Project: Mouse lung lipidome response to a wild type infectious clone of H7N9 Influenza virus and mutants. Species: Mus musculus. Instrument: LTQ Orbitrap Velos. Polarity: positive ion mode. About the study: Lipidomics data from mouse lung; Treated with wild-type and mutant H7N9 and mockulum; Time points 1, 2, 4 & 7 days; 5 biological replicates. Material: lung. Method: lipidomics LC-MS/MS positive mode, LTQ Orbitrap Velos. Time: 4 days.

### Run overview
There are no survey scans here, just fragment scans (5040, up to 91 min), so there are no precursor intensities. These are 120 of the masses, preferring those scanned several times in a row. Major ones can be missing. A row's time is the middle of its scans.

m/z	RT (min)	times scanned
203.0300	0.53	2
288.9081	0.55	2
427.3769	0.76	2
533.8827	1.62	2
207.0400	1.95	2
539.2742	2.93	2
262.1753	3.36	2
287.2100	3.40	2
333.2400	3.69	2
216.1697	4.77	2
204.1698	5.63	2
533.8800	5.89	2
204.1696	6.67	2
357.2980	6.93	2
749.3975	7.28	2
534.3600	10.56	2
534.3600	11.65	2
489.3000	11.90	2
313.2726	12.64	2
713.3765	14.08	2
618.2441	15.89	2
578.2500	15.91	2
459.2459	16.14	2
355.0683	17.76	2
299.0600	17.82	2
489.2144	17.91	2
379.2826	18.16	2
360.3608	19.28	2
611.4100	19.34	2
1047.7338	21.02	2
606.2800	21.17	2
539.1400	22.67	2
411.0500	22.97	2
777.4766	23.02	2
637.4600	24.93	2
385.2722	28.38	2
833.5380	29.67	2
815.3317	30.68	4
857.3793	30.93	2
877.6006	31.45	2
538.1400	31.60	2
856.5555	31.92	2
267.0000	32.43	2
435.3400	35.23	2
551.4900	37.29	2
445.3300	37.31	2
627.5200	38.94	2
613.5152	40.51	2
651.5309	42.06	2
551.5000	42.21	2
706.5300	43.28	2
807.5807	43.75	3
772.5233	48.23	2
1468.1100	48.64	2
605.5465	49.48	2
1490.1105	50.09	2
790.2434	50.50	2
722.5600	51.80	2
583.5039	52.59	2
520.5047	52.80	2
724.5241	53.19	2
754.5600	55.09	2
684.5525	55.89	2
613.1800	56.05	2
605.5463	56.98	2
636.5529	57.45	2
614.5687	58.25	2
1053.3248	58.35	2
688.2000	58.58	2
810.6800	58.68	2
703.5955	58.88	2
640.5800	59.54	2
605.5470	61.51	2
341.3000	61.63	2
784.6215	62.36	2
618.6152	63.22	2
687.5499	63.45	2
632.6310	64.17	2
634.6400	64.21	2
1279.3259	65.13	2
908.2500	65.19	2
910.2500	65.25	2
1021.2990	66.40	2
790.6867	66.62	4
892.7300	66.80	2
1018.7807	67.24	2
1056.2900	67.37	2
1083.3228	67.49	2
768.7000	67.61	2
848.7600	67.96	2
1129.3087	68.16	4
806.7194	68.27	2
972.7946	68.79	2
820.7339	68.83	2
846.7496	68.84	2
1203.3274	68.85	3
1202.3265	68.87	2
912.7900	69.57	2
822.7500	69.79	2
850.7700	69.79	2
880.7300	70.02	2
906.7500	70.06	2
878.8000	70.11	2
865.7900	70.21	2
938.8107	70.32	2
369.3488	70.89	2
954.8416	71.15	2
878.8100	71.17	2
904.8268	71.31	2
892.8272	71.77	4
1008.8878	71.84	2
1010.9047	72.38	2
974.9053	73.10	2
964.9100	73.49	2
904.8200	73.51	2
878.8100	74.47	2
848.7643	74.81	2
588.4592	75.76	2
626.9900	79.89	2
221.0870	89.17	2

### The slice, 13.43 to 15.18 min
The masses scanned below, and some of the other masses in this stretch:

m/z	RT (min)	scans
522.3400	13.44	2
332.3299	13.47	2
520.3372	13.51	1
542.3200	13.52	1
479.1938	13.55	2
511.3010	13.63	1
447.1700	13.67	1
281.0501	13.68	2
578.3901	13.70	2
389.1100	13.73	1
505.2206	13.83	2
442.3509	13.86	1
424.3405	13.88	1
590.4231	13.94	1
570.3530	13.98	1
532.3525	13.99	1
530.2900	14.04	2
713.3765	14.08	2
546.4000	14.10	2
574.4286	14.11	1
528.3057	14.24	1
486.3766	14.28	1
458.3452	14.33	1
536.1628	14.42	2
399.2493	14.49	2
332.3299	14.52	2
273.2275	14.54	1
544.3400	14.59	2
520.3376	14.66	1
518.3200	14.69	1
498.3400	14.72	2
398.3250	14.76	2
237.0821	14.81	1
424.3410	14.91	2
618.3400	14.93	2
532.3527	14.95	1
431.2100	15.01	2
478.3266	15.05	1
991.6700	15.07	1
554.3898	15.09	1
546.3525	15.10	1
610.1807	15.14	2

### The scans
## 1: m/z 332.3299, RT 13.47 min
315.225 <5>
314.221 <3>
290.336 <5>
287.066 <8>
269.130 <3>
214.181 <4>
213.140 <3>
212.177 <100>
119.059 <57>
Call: Composition C23H42N+; not identified further. This scan alone may not settle the call. Some main peaks are unassigned, so the spectrum may be mixed.

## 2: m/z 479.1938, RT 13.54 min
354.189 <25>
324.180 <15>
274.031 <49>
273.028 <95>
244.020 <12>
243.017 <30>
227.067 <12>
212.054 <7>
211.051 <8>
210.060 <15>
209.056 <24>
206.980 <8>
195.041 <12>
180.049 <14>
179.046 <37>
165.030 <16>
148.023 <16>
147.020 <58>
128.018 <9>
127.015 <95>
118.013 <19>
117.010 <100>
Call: C21H37O8P2+; most likely C21H36O8P2 as [M+H]+. No structure assigned.
Annotated peaks: 127.015 C2H8O4P+ | 147.020 C5H8O3P+ | 165.030 C5H10O4P+ | 179.046 C6H12O4P+ | 195.041 C6H12O5P+ | 206.980 C2H9O7P2+ | 209.056 C7H14O5P+ | 211.051 C10H12O3P+ | 243.017 C6H13O6P2+ | 273.028 C7H15O7P2+
Possible structures for C21H36O8P2 [M+H]+ (probability): 0.13 COP(=O)(OC)OCC1(CO)COP(Oc2ccc(C(C)(C)C)cc2C(C)(C)C)OC1 (in silico) | 0.87 something else

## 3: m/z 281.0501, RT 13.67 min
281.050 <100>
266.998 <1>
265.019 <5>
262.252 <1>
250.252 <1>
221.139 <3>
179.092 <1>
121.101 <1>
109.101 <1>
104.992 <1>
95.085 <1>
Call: No formula scored well. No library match.

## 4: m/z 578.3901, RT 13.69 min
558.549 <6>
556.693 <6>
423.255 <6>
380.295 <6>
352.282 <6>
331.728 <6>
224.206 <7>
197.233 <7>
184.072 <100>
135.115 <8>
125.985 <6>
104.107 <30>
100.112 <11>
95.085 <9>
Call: Small ions: 104.107 C5H14NO+, 100.112 C6H14N+, 95.085 C7H11+. Possible markers: 104.107 (choline). No formula scored well. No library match.

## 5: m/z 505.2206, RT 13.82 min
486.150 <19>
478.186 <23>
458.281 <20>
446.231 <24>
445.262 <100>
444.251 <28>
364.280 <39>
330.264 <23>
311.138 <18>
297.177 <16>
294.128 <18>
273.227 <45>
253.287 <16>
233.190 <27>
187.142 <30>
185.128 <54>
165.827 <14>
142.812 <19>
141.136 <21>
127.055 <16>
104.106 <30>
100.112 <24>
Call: Small ions: 104.106 C5H14NO+, 100.112 C6H14N+. Possible markers: 104.106 (choline). No formula scored well. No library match.

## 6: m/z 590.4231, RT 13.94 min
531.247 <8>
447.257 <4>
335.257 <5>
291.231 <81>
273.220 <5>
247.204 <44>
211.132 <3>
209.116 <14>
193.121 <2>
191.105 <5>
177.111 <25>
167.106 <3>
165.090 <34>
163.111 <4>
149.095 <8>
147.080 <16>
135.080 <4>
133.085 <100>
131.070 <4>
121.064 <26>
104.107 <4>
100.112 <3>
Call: Tentatively CCCCCCCCCc1ccc(OCCOCCOCCOCCOCCOCCOCCOCCO)cc1 or a related isomer (C31H56O9, [M+NH4]+). Likely class: Phenol ethers.
Annotated peaks: 121.064 C8H9O+ | 131.070 C6H11O3+ | 135.080 C9H11O+ | 147.080 C10H11O+ | 149.095 C10H13O+ | 165.090 C10H13O2+ | 191.105 C12H15O2+ | 209.116 C12H17O3+ | 247.204 C17H27O+ | 273.220 C19H29O+ | 291.231 C19H31O2+ | 447.257 C22H39O9+
Possible structures for C31H56O9 [M+NH4]+ (probability): 0.23 CCCCCCCCCc1ccc(OCCOCCOCCOCCOCCOCCOCCOCCO)cc1 | 0.08 CCCCCCC(C)(C)c1ccc(OCCOCCOCCOCCOCCOCCOCCOCCO)cc1 | 0.04 CCCCC(CCCC)c1ccc(OCCOCCOCCOCCOCCOCCOCCOCCO)cc1 | 0.04 CCC(C)CCC(CC)c1ccc(OCCOCCOCCOCCOCCOCCOCCOCCO)cc1 | 0.61 something else

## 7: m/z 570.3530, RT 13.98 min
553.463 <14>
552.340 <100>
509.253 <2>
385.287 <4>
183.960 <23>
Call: Composition C30H53NO7P+; not identified further. This scan alone may not settle the call.

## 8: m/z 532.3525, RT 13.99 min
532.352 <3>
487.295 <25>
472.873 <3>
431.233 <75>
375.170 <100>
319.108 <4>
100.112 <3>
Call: Mass differences fit C2H7N to 487.295. Formula candidates: C31H51NO4P+, score 0.30. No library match.

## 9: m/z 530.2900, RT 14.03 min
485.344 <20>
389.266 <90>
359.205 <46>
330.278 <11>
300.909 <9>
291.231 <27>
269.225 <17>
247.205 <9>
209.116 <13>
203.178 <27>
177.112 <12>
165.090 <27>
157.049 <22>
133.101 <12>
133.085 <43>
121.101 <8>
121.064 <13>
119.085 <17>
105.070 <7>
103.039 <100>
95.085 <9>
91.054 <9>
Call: Small ions: 133.101 C10H13+, 133.085 C6H13O3+, 121.101 C9H13+, 121.064 C8H9O+, 119.085 C9H11+, 105.070 C8H9+, 103.039 C4H7O3+, 95.085 C7H11+, 91.054 C7H7+. Possible markers: 133.085 (polyethylene glycol unit). Formula candidates: C24H45NNaO10+, score 0.15. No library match.

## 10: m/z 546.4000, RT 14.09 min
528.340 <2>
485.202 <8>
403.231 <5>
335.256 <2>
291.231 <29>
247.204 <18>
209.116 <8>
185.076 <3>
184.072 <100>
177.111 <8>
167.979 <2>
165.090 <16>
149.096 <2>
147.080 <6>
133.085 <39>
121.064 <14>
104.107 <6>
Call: Small ions: 133.085 C6H13O3+, 121.064 C8H9O+, 104.107 C5H14NO+. Possible markers: 133.085 (polyethylene glycol unit). No formula scored well. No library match.

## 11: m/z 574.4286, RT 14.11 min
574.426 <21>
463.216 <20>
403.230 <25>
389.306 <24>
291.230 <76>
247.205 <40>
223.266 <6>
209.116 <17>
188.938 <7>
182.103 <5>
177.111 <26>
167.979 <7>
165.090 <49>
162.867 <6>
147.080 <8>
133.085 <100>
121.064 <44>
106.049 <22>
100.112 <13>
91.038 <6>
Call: Ion formula probably C31H60NO8+.
Annotated peaks: 91.038 C3H7O3+ | 121.064 C8H9O+ | 147.080 C10H11O+ | 165.090 C10H13O2+ | 209.116 C12H17O3+ | 247.205 C17H27O+ | 291.230 C19H31O2+ | 403.230 C20H35O8+ | 574.426 C31H60NO8+ (precursor)

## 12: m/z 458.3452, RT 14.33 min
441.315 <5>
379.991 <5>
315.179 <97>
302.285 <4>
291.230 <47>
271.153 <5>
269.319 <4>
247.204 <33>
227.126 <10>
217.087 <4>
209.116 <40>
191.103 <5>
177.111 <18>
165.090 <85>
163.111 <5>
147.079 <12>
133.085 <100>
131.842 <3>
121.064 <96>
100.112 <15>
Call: Composition C25H48NO6+; not identified further. Likely class: Benzene and substituted derivatives.
Annotated peaks: 121.064 C8H9O+ | 147.079 C10H11O+ | 163.111 C11H15O+ | 165.090 C10H13O2+ | 209.116 C12H17O3+ | 247.204 C17H27O+ | 271.153 C14H23O5+ | 315.179 C16H27O6+

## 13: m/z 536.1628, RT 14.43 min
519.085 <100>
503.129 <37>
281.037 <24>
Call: Likely siloxane background ion. This scan alone may not settle the call.

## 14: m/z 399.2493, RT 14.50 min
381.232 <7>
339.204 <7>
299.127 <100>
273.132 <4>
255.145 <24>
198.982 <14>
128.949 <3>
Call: Composition C18H40O7P+; not identified further. This scan alone may not settle the call.

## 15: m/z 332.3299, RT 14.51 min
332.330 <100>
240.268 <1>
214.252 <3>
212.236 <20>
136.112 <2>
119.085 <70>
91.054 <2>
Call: Tentatively dodecyl-[(4-ethylphenyl)methyl]-dimethylazanium, CCCCCCCCCCCC[N+](C)(C)Cc1ccc(CC)cc1 or a related isomer (C23H42N, [M]+).
Annotated peaks: 119.085 C9H11+ | 212.236 C14H30N+ | 214.252 C14H32N+ | 332.330 C23H42N+ (precursor)
Possible structures for C23H42N [M]+ (probability): 0.42 dodecyl-[(4-ethylphenyl)methyl]-dimethylazanium, CCCCCCCCCCCC[N+](C)(C)Cc1ccc(CC)cc1 | 0.58 something else

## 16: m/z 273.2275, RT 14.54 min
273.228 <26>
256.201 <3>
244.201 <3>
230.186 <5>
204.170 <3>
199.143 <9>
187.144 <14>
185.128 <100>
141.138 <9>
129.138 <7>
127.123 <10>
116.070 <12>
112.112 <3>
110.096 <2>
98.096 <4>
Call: C13H29N4O2+; most likely C13H28N4O2 as [M+H]+. No structure assigned.
Annotated peaks: 116.070 C5H10NO2+ | 127.123 C7H15N2+ | 129.138 C7H17N2+ | 141.138 C8H17N2+ | 185.128 C9H17N2O2+ (C4H12N2 lost) | 187.144 C9H19N2O2+ (C4H10N2 lost) | 199.143 C10H19N2O2+ (C3H10N2 lost) | 230.186 C11H24N3O2+ (C2H5N lost) | 273.228 C13H29N4O2+ (precursor)

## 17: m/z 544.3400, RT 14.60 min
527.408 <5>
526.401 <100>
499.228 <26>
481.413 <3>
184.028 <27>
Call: Composition C28H51NO7P+; not identified further. This scan alone may not settle the call. Some main peaks are unassigned, so the spectrum may be mixed.

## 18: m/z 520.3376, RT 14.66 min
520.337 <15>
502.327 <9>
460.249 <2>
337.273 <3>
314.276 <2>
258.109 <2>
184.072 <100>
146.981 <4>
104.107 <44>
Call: C26H51NO7P+; most likely C26H50NO7P as [M+H]+. No structure assigned. Likely class: Glycerophospholipids.
Annotated peaks: 104.107 C5H14NO+ | 184.072 C5H15NO4P+ | 502.327 C26H49NO6P+ (H2O lost) | 520.337 C26H51NO7P+ (precursor)

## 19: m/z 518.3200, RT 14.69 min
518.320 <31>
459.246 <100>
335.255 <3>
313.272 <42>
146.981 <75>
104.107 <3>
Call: C24H50NNaO7P+; most likely C24H50NO7P as [M+Na]+. No structure assigned. Likely class: Glycerophospholipids.
Annotated peaks: 146.981 C2H5NaO4P+ | 313.272 C19H37O3+ | 459.246 C21H41NaO7P+ (C3H9N lost) | 518.320 C24H50NNaO7P+ (precursor)

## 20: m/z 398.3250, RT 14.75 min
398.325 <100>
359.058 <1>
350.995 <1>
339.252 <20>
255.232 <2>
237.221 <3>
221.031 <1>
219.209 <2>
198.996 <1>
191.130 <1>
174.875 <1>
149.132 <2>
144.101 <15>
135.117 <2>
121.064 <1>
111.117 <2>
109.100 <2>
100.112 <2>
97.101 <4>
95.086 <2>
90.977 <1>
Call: Composition C23H44NO4+; not identified further. Likely class: Fatty Acyls.
Annotated peaks: 95.086 C7H11+ | 97.101 C7H13+ | 100.112 C6H14N+ | 109.100 C8H13+ | 111.117 C8H15+ | 121.064 C8H9O+ | 135.117 C10H15+ | 144.101 C7H14NO2+ | 149.132 C11H17+ | 237.221 C16H29O+ | 255.232 C16H31O2+ | 339.252 C20H35O4+ (C3H9N lost) | 398.325 C23H44NO4+ (precursor)

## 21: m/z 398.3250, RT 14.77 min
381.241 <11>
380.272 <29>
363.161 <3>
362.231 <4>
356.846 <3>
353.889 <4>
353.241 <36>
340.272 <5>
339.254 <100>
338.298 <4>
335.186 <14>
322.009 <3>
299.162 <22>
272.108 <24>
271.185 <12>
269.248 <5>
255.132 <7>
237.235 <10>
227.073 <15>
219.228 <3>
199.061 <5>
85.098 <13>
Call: Composition C23H44NO4+; not identified further. This scan alone may not settle the call. Some main peaks are unassigned, so the spectrum may be mixed.

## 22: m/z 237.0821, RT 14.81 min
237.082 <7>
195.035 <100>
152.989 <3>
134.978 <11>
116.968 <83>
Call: Likely inorganic or metal-containing ion.

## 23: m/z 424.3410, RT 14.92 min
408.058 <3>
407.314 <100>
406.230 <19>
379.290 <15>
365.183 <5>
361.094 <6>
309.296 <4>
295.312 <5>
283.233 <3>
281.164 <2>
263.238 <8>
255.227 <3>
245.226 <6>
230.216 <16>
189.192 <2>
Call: Ion formula probably C25H46NO4+.
Annotated peaks: 245.226 C18H29+ | 407.314 C25H43O4+ (NH3 lost)

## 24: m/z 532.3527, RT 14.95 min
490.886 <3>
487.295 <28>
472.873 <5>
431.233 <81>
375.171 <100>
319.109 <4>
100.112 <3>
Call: Mass differences fit C2H7N to 487.295. Formula candidates: C31H51NO4P+, score 0.28. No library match.

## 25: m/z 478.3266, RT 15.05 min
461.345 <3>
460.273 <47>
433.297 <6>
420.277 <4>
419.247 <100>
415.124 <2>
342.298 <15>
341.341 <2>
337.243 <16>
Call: Composition C24H49NO6P+; not identified further. This scan alone may not settle the call.

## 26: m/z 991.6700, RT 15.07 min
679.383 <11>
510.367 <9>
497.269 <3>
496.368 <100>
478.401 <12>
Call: Ion formula probably C48H101N2O14P2+. Another ion of the same compound would help confirm this.
Annotated peaks: 510.367 C29H53NO4P+

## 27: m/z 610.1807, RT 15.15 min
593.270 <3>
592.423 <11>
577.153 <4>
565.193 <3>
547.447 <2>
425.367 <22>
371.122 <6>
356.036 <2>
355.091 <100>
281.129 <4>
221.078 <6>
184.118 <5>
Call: Likely siloxane background ion. This scan alone may not settle the call.

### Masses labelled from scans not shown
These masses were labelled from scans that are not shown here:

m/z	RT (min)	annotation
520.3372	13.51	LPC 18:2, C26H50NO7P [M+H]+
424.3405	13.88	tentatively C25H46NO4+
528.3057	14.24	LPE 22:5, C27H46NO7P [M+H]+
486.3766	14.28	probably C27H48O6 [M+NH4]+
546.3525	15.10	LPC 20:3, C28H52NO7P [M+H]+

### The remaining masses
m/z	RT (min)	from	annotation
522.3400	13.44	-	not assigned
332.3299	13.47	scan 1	probably C23H42N+ (the spectrum may be mixed)
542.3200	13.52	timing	probably [M+Na]+ of the molecule that gives 520.3372 (LPC 18:2)
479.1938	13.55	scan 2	probably C21H36O8P2 [M+H]+
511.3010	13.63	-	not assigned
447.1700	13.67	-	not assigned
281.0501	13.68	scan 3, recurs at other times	not assigned (perhaps background, or a peak's tail)
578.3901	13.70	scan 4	not assigned
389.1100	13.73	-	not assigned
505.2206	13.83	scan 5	not assigned
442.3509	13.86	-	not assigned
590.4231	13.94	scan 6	tentatively CCCCCCCCCc1ccc(OCCOCCOCCOCCOCCOCCOCCOCCO)cc1 or an isomer, C31H56O9 [M+NH4]+, usually a lab contaminant
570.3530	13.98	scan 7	probably C30H53NO7P+
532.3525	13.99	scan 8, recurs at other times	not assigned (perhaps background, or a peak's tail)
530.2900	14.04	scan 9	not assigned
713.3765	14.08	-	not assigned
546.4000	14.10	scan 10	not assigned
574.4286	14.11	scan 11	tentatively C31H60NO8+
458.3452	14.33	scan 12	C25H48NO6+
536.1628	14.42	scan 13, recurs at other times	probably a siloxane background ion (perhaps background, or a peak's tail)
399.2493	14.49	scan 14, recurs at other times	probably C18H40O7P+ (perhaps background, or a peak's tail)
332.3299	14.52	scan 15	tentatively dodecyl-[(4-ethylphenyl)methyl]-dimethylazanium or an isomer, C23H42N [M]+, usually a lab contaminant
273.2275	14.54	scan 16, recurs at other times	probably C13H28N4O2 [M+H]+ (perhaps background, or a peak's tail)
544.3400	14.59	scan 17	probably C28H51NO7P+ (the spectrum may be mixed)
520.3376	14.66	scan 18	probably C26H50NO7P [M+H]+
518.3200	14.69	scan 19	probably C24H50NO7P [M+Na]+
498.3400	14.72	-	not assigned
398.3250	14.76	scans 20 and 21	C23H44NO4+
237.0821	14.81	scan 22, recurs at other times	probably an inorganic or metal-containing ion (perhaps background, or a peak's tail)
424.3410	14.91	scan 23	tentatively C25H46NO4+
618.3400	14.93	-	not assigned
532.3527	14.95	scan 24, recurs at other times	not assigned (perhaps background, or a peak's tail)
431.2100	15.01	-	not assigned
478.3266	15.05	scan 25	probably C24H49NO6P+
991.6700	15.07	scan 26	tentatively C48H101N2O14P2+
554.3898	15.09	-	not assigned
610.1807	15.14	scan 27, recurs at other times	probably a siloxane background ion (perhaps background, or a peak's tail)

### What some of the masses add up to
- At 13.51 min, 2 masses probably come from one molecule, LPC 18:2 (C26H50NO7P): 520.3372 [M+H]+ and 542.3200 [M+Na]+.